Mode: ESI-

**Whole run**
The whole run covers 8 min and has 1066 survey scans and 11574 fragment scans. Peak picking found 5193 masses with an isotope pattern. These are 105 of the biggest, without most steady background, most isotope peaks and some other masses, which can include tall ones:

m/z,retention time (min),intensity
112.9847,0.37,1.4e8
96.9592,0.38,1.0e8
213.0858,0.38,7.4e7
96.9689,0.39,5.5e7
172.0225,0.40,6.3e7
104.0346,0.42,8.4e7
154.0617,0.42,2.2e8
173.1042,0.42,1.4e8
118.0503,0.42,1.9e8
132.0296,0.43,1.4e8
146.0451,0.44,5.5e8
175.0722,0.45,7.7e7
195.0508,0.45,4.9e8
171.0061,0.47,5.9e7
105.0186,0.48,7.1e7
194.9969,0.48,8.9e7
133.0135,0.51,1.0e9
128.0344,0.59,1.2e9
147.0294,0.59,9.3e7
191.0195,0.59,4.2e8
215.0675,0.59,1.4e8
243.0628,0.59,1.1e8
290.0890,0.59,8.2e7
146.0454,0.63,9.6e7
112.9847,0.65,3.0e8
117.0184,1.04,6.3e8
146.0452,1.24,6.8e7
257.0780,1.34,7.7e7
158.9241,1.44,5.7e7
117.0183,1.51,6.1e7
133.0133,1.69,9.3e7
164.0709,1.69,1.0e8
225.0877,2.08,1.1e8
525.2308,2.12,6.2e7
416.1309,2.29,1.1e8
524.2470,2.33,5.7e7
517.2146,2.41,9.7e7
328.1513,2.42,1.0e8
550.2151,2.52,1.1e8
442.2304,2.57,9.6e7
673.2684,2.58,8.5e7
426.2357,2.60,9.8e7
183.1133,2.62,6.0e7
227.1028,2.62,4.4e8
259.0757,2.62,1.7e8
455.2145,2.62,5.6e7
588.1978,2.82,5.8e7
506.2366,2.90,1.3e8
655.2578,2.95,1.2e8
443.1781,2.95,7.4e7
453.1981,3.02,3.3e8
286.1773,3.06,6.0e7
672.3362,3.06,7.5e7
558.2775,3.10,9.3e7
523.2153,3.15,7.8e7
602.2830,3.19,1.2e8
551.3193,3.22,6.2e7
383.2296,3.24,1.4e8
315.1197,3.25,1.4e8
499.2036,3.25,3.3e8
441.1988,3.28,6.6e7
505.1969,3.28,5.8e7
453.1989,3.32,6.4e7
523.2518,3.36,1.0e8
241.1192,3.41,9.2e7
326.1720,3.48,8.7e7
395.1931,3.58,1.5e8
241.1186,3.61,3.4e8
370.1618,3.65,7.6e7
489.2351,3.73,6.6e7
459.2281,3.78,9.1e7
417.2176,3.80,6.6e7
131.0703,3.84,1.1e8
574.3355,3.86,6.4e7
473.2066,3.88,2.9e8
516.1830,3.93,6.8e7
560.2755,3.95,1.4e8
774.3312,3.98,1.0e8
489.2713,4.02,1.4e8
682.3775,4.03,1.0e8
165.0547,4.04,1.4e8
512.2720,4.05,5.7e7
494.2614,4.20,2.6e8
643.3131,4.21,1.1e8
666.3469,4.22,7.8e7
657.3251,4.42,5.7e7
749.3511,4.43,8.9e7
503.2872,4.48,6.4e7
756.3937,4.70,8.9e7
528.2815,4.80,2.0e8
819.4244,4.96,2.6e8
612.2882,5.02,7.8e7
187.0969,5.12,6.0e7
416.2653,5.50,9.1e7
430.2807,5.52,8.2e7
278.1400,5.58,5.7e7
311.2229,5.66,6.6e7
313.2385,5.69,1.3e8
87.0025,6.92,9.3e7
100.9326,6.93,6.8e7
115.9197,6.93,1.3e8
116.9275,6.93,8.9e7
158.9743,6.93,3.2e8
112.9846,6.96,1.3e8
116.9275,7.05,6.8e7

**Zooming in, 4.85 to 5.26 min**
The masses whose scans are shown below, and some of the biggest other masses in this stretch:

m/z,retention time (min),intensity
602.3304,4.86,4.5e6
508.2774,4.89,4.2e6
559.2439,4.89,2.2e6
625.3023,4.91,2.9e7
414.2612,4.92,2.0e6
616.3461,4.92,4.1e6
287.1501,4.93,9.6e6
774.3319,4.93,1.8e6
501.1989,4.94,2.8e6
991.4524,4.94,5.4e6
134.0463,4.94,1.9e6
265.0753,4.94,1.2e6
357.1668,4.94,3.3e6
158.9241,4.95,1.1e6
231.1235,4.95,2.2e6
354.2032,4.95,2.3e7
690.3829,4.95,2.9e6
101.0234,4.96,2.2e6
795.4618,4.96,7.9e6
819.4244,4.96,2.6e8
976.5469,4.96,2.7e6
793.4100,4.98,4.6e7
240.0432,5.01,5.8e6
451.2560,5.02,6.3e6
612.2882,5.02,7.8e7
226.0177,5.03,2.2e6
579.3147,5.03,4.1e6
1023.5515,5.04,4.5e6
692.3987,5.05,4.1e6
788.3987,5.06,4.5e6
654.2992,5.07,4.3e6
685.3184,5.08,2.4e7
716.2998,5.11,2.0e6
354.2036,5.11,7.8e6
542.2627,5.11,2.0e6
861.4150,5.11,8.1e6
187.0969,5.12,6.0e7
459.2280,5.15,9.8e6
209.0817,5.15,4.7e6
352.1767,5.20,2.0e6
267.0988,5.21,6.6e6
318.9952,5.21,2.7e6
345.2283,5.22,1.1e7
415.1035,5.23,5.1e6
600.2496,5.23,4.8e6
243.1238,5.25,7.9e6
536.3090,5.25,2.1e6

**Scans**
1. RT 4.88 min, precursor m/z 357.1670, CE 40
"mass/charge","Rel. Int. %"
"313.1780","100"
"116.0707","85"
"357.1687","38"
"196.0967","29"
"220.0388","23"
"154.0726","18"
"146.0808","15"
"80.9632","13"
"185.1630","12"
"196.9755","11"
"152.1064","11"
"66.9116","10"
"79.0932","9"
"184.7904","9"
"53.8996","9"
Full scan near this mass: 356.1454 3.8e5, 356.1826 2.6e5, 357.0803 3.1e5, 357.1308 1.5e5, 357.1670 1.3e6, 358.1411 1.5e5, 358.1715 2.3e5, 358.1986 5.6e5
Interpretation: Fragments with one fitting formula: 146.0808 C6H12NO3-, 116.0707 C5H10NO2-.

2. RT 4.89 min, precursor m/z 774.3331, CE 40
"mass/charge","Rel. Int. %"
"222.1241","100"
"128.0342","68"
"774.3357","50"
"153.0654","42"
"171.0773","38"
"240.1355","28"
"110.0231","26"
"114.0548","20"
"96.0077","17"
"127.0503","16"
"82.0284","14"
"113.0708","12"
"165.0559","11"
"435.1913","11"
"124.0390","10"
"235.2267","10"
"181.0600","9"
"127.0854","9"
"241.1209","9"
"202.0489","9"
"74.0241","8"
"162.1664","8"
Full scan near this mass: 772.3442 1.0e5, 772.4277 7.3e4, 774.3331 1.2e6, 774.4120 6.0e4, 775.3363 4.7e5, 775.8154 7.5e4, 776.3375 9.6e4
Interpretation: Fragments with one fitting formula: 128.0342 C5H6NO3-, 114.0548 C5H8NO2-, 113.0708 C5H9N2O-, 74.0241 C2H4NO2-.

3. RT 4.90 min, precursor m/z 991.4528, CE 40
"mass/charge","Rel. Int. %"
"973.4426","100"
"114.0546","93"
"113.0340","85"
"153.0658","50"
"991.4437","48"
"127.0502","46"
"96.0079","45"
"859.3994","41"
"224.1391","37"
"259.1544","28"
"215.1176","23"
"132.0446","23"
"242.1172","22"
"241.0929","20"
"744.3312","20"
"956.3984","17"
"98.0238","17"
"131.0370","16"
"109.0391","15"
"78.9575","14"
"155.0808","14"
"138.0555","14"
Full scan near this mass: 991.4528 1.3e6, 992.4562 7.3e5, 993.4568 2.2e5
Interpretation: Mass differences fit C5H8O4 to 859.3994. Fragments with one fitting formula: 113.0340 C4H5N2O2-, 98.0238 C4H4NO2-.

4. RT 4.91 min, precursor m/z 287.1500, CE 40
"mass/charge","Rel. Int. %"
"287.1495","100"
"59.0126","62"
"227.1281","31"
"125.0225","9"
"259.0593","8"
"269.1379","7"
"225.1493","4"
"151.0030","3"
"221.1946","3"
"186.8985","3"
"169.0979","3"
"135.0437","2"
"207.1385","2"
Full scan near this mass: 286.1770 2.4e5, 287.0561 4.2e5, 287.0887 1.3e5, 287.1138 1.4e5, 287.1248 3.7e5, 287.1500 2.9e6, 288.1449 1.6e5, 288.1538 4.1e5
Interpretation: Ion formula C14H23O6-; adduct and structure open.
Assigned peaks: 59.0126 = C2H3O2-; 125.0225 = C6H5O3-; 225.1493 = C13H21O3- loss of CH2O3; 227.1281 = C12H19O4- loss of C2H4O2; 269.1379 = C14H21O5- loss of H2O; 287.1495 = precursor

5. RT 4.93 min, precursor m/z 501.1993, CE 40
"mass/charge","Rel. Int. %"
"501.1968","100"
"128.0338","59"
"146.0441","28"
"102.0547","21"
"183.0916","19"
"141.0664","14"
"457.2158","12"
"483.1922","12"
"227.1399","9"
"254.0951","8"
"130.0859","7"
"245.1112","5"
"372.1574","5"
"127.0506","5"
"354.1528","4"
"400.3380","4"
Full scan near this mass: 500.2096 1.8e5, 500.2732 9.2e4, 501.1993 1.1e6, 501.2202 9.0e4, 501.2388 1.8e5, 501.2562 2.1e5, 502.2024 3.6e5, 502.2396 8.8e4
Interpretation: Fragments with one fitting formula: 102.0547 C4H8NO2-. Candidate ion formulas, none certain: C29H29N2O6-, score 0.11.

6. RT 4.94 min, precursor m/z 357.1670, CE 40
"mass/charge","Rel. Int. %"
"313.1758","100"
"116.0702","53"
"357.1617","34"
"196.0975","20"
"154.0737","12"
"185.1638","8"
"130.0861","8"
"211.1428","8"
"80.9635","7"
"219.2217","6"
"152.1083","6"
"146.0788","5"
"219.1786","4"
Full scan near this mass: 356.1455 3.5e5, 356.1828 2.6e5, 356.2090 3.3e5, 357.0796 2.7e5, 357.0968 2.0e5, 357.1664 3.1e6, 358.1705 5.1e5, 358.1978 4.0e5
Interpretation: Mass differences fit CO2 to 313.1758. Fragments with one fitting formula: 116.0702 C5H10NO2-.

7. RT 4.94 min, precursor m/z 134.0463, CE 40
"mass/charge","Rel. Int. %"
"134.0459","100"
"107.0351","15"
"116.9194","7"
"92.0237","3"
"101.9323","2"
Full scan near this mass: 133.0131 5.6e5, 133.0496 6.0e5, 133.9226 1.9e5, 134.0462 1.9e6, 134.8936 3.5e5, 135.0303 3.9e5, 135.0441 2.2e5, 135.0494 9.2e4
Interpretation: Ion formula C5H4N5-; adduct and structure open. A better scan would help confirm this.
Assigned peaks: 92.0237 = C4H2N3- loss of CH2N2; 107.0351 = C4H3N4- loss of HCN; 134.0459 = precursor

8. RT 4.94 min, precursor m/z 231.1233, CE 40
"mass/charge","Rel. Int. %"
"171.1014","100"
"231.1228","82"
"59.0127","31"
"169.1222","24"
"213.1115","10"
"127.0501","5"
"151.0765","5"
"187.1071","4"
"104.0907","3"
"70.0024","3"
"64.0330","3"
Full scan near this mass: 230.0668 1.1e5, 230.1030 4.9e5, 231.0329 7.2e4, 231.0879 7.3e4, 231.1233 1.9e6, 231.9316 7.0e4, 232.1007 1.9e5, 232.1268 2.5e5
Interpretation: Ion formula C11H19O5-; adduct and structure open. Likely class: Hydroxy acids and derivatives.
Assigned peaks: 59.0127 = C2H3O2-; 151.0765 = C9H11O2-; 169.1222 = C10H17O2- loss of CH2O3; 171.1014 = C9H15O3- loss of C2H4O2; 213.1115 = C11H17O4- loss of H2O; 231.1228 = precursor

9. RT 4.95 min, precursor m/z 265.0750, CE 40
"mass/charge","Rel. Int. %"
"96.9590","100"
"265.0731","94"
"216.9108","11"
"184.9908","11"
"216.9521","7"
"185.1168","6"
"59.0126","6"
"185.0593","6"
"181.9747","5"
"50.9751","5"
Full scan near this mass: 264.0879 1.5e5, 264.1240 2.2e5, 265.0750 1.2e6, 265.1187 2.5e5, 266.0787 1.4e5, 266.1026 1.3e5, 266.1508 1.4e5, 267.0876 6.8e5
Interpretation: Fragments with one fitting formula: 59.0126 C2H3O2-. Candidate ion formulas, none certain: C10H17O6S-, score 0.19.

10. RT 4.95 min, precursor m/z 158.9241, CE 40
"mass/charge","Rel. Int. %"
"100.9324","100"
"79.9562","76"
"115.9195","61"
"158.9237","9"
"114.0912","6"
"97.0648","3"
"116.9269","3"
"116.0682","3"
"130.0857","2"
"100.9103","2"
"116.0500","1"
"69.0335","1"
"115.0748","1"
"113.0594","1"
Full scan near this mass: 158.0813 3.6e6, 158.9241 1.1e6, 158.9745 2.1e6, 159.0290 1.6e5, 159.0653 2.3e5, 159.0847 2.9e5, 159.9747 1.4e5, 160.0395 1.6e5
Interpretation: Reads as inorganic or metal-containing ion. The spectrum may be mixed.

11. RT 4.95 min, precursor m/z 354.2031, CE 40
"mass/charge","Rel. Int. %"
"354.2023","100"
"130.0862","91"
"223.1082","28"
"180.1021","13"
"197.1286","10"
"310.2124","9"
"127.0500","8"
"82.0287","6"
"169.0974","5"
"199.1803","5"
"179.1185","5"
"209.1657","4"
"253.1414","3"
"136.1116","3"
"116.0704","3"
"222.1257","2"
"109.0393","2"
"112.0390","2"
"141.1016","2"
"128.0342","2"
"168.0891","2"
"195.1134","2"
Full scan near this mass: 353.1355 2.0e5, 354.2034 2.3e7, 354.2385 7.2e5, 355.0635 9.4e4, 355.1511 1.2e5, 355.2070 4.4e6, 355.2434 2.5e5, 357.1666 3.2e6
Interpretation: Ion formula C17H28N3O5-; adduct and structure open.
Assigned peaks: 82.0287 = C4H4NO-; 127.0500 = C5H7N2O2-; 130.0862 = C6H12NO2-; 169.0974 = C8H13N2O2-; 179.1185 = C10H15N2O-; 180.1021 = C10H14NO2-; 197.1286 = C10H17N2O2-; 199.1803 = C11H23N2O-; 209.1657 = C12H21N2O-; 223.1082 = C11H15N2O3-; 310.2124 = C16H28N3O3- loss of CO2; 354.2023 = precursor

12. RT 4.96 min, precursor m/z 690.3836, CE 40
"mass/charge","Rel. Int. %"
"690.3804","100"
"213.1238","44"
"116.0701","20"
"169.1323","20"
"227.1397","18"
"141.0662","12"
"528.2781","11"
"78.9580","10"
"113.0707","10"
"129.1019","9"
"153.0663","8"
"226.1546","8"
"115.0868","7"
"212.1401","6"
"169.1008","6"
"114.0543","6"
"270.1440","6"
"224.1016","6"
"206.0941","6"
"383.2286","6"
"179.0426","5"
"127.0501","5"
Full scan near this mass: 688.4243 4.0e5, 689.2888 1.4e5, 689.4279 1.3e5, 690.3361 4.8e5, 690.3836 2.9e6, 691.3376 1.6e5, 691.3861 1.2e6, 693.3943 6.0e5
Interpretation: Fragments with one fitting formula: 169.1008 C13H13-, 116.0701 C5H10NO2-, 115.0868 C5H11N2O-, 113.0707 C5H9N2O-.

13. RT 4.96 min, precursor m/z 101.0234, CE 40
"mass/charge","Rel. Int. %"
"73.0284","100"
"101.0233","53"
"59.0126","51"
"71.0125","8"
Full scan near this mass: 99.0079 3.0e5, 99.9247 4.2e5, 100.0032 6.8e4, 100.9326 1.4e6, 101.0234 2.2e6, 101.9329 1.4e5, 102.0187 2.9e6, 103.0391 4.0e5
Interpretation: Ion formula C4H5O3-; adduct and structure open.
Assigned peaks: 59.0126 = C2H3O2- loss of C2H2O; 71.0125 = C3H3O2- loss of CH2O; 73.0284 = C3H5O2- loss of CO; 101.0233 = precursor

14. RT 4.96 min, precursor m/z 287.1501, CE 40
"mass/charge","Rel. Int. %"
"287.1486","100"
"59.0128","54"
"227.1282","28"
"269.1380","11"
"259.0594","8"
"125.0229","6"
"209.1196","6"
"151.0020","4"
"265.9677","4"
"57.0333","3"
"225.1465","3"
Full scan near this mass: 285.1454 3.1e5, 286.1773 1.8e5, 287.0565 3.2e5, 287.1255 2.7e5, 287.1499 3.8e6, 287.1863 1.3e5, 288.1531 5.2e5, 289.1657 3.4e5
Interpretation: Ion formula C14H23O6-; adduct and structure open.
Assigned peaks: 57.0333 = C3H5O-; 59.0128 = C2H3O2-; 125.0229 = C6H5O3-; 225.1465 = C13H21O3- loss of CH2O3; 227.1282 = C12H19O4- loss of C2H4O2; 269.1380 = C14H21O5- loss of H2O; 287.1486 = precursor

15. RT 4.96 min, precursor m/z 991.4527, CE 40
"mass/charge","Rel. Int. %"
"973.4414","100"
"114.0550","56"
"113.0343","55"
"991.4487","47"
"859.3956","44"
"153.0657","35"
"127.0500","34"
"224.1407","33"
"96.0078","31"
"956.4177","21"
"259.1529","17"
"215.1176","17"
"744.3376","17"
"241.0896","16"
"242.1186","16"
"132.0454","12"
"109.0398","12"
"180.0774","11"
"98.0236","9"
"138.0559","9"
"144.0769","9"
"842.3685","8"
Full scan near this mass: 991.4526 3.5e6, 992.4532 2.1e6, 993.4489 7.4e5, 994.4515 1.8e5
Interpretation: Fragments with one fitting formula: 138.0559 C7H8NO2-, 114.0550 C5H8NO2-, 98.0236 C4H4NO2-.

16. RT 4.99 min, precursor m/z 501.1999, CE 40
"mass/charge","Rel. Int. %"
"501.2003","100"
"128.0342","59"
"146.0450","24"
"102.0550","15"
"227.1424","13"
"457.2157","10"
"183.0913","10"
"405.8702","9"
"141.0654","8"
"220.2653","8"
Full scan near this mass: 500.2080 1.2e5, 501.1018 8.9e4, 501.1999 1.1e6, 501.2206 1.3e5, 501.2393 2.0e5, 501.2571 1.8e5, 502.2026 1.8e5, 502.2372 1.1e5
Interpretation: Fragments with one fitting formula: 128.0342 C5H6NO3-, 102.0550 C4H8NO2-.

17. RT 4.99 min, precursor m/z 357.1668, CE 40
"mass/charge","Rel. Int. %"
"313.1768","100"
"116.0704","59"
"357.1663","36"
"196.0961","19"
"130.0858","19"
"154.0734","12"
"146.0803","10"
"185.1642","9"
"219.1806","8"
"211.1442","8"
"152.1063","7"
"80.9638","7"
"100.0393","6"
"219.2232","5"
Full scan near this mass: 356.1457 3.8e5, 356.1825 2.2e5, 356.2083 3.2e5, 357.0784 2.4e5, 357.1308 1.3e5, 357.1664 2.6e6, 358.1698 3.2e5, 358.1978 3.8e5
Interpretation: Mass differences fit CO2 to 313.1768. Fragments with one fitting formula: 146.0803 C6H12NO3-, 116.0704 C5H10NO2-, 100.0393 C4H6NO2-.

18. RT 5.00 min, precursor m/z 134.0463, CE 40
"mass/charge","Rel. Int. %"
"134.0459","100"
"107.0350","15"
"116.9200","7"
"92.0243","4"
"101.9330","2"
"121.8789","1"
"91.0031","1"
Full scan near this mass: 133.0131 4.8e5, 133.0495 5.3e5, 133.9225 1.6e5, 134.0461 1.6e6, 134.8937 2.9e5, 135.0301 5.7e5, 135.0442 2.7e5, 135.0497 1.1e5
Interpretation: Ion formula C5H4N5-; adduct and structure open. A better scan would help confirm this.
Assigned peaks: 92.0243 = C4H2N3- loss of CH2N2; 107.0350 = C4H3N4- loss of HCN; 134.0459 = precursor

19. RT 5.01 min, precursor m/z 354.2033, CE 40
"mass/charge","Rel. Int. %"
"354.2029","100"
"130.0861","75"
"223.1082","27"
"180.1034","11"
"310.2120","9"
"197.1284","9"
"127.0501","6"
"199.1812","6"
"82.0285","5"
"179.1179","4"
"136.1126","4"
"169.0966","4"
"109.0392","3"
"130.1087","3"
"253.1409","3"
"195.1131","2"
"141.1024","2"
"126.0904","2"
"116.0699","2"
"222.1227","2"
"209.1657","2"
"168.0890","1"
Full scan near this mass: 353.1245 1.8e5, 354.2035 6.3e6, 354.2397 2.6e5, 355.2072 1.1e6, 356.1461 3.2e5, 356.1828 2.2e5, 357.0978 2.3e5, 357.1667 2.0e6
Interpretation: Ion formula C17H28N3O5-; adduct and structure open.
Assigned peaks: 82.0285 = C4H4NO-; 127.0501 = C5H7N2O2-; 130.0861 = C6H12NO2-; 136.1126 = C9H14N-; 169.0966 = C8H13N2O2-; 179.1179 = C10H15N2O-; 197.1284 = C10H17N2O2-; 199.1812 = C11H23N2O-; 223.1082 = C11H15N2O3-; 310.2120 = C16H28N3O3- loss of CO2; 354.2029 = precursor

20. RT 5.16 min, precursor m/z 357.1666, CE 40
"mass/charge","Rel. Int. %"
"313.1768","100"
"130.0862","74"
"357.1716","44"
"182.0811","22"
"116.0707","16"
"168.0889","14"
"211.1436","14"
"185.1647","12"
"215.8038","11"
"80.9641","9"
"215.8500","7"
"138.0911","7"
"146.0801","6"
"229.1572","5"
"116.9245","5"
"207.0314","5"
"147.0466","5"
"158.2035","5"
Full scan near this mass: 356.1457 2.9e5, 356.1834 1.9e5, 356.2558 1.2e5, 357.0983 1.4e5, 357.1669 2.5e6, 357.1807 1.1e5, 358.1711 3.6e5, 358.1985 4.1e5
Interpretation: Candidate ion formulas, none certain: C16H25N2O7-, score 0.58. If right, neutral C16H26N2O7, [M-H]-. Under C16H25N2O7-: assigned ions: 313.1768 C15H25N2O5-, 211.1436 C11H19N2O2-, 185.1647 C10H21N2O-, 182.0811 C9H12NO3-, 146.0801 C6H12NO3-, 138.0911 C8H12NO-, 130.0862 C6H12NO2-, 116.0707 C5H10NO2-.

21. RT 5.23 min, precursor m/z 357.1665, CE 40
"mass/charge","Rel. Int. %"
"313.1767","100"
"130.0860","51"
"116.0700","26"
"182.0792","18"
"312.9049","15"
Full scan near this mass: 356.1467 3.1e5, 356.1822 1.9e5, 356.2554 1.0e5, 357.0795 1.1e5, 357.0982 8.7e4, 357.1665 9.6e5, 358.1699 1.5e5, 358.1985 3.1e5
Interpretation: Fragments with one fitting formula: 116.0700 C5H10NO2-. Candidate ion formulas, none certain: C16H25N2O7-, score 0.49.

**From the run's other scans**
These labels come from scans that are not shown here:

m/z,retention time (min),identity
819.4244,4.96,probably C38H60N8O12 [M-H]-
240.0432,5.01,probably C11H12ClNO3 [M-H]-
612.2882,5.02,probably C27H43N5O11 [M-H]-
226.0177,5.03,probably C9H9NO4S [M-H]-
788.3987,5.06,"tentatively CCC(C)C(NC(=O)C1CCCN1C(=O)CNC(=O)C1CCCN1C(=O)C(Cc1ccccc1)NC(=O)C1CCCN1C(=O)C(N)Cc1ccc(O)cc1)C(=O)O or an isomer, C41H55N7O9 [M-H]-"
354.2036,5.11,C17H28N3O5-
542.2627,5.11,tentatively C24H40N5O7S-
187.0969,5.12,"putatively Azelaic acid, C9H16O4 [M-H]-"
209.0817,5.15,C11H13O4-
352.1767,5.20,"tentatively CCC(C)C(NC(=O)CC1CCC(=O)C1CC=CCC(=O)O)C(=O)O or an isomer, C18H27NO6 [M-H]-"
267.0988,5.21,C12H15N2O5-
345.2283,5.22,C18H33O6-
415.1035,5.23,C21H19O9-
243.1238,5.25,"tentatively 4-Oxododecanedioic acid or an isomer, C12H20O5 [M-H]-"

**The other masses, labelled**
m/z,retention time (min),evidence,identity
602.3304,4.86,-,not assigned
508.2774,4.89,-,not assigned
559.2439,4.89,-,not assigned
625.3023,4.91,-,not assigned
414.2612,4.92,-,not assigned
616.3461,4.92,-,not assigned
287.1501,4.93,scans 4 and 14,C14H23O6-
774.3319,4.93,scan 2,not assigned
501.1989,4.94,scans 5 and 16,not assigned
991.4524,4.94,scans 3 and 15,not assigned
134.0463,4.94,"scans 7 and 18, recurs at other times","probably C5H4N5- (perhaps background, or a peak's tail)"
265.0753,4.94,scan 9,not assigned
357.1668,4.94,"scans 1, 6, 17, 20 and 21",not assigned
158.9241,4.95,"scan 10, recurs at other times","probably an inorganic or metal-containing ion (perhaps background, or a peak's tail)"
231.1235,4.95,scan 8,C11H19O5-
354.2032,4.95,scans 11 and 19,C17H28N3O5-
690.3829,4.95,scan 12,not assigned
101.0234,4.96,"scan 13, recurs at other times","C4H5O3- (perhaps background, or a peak's tail)"
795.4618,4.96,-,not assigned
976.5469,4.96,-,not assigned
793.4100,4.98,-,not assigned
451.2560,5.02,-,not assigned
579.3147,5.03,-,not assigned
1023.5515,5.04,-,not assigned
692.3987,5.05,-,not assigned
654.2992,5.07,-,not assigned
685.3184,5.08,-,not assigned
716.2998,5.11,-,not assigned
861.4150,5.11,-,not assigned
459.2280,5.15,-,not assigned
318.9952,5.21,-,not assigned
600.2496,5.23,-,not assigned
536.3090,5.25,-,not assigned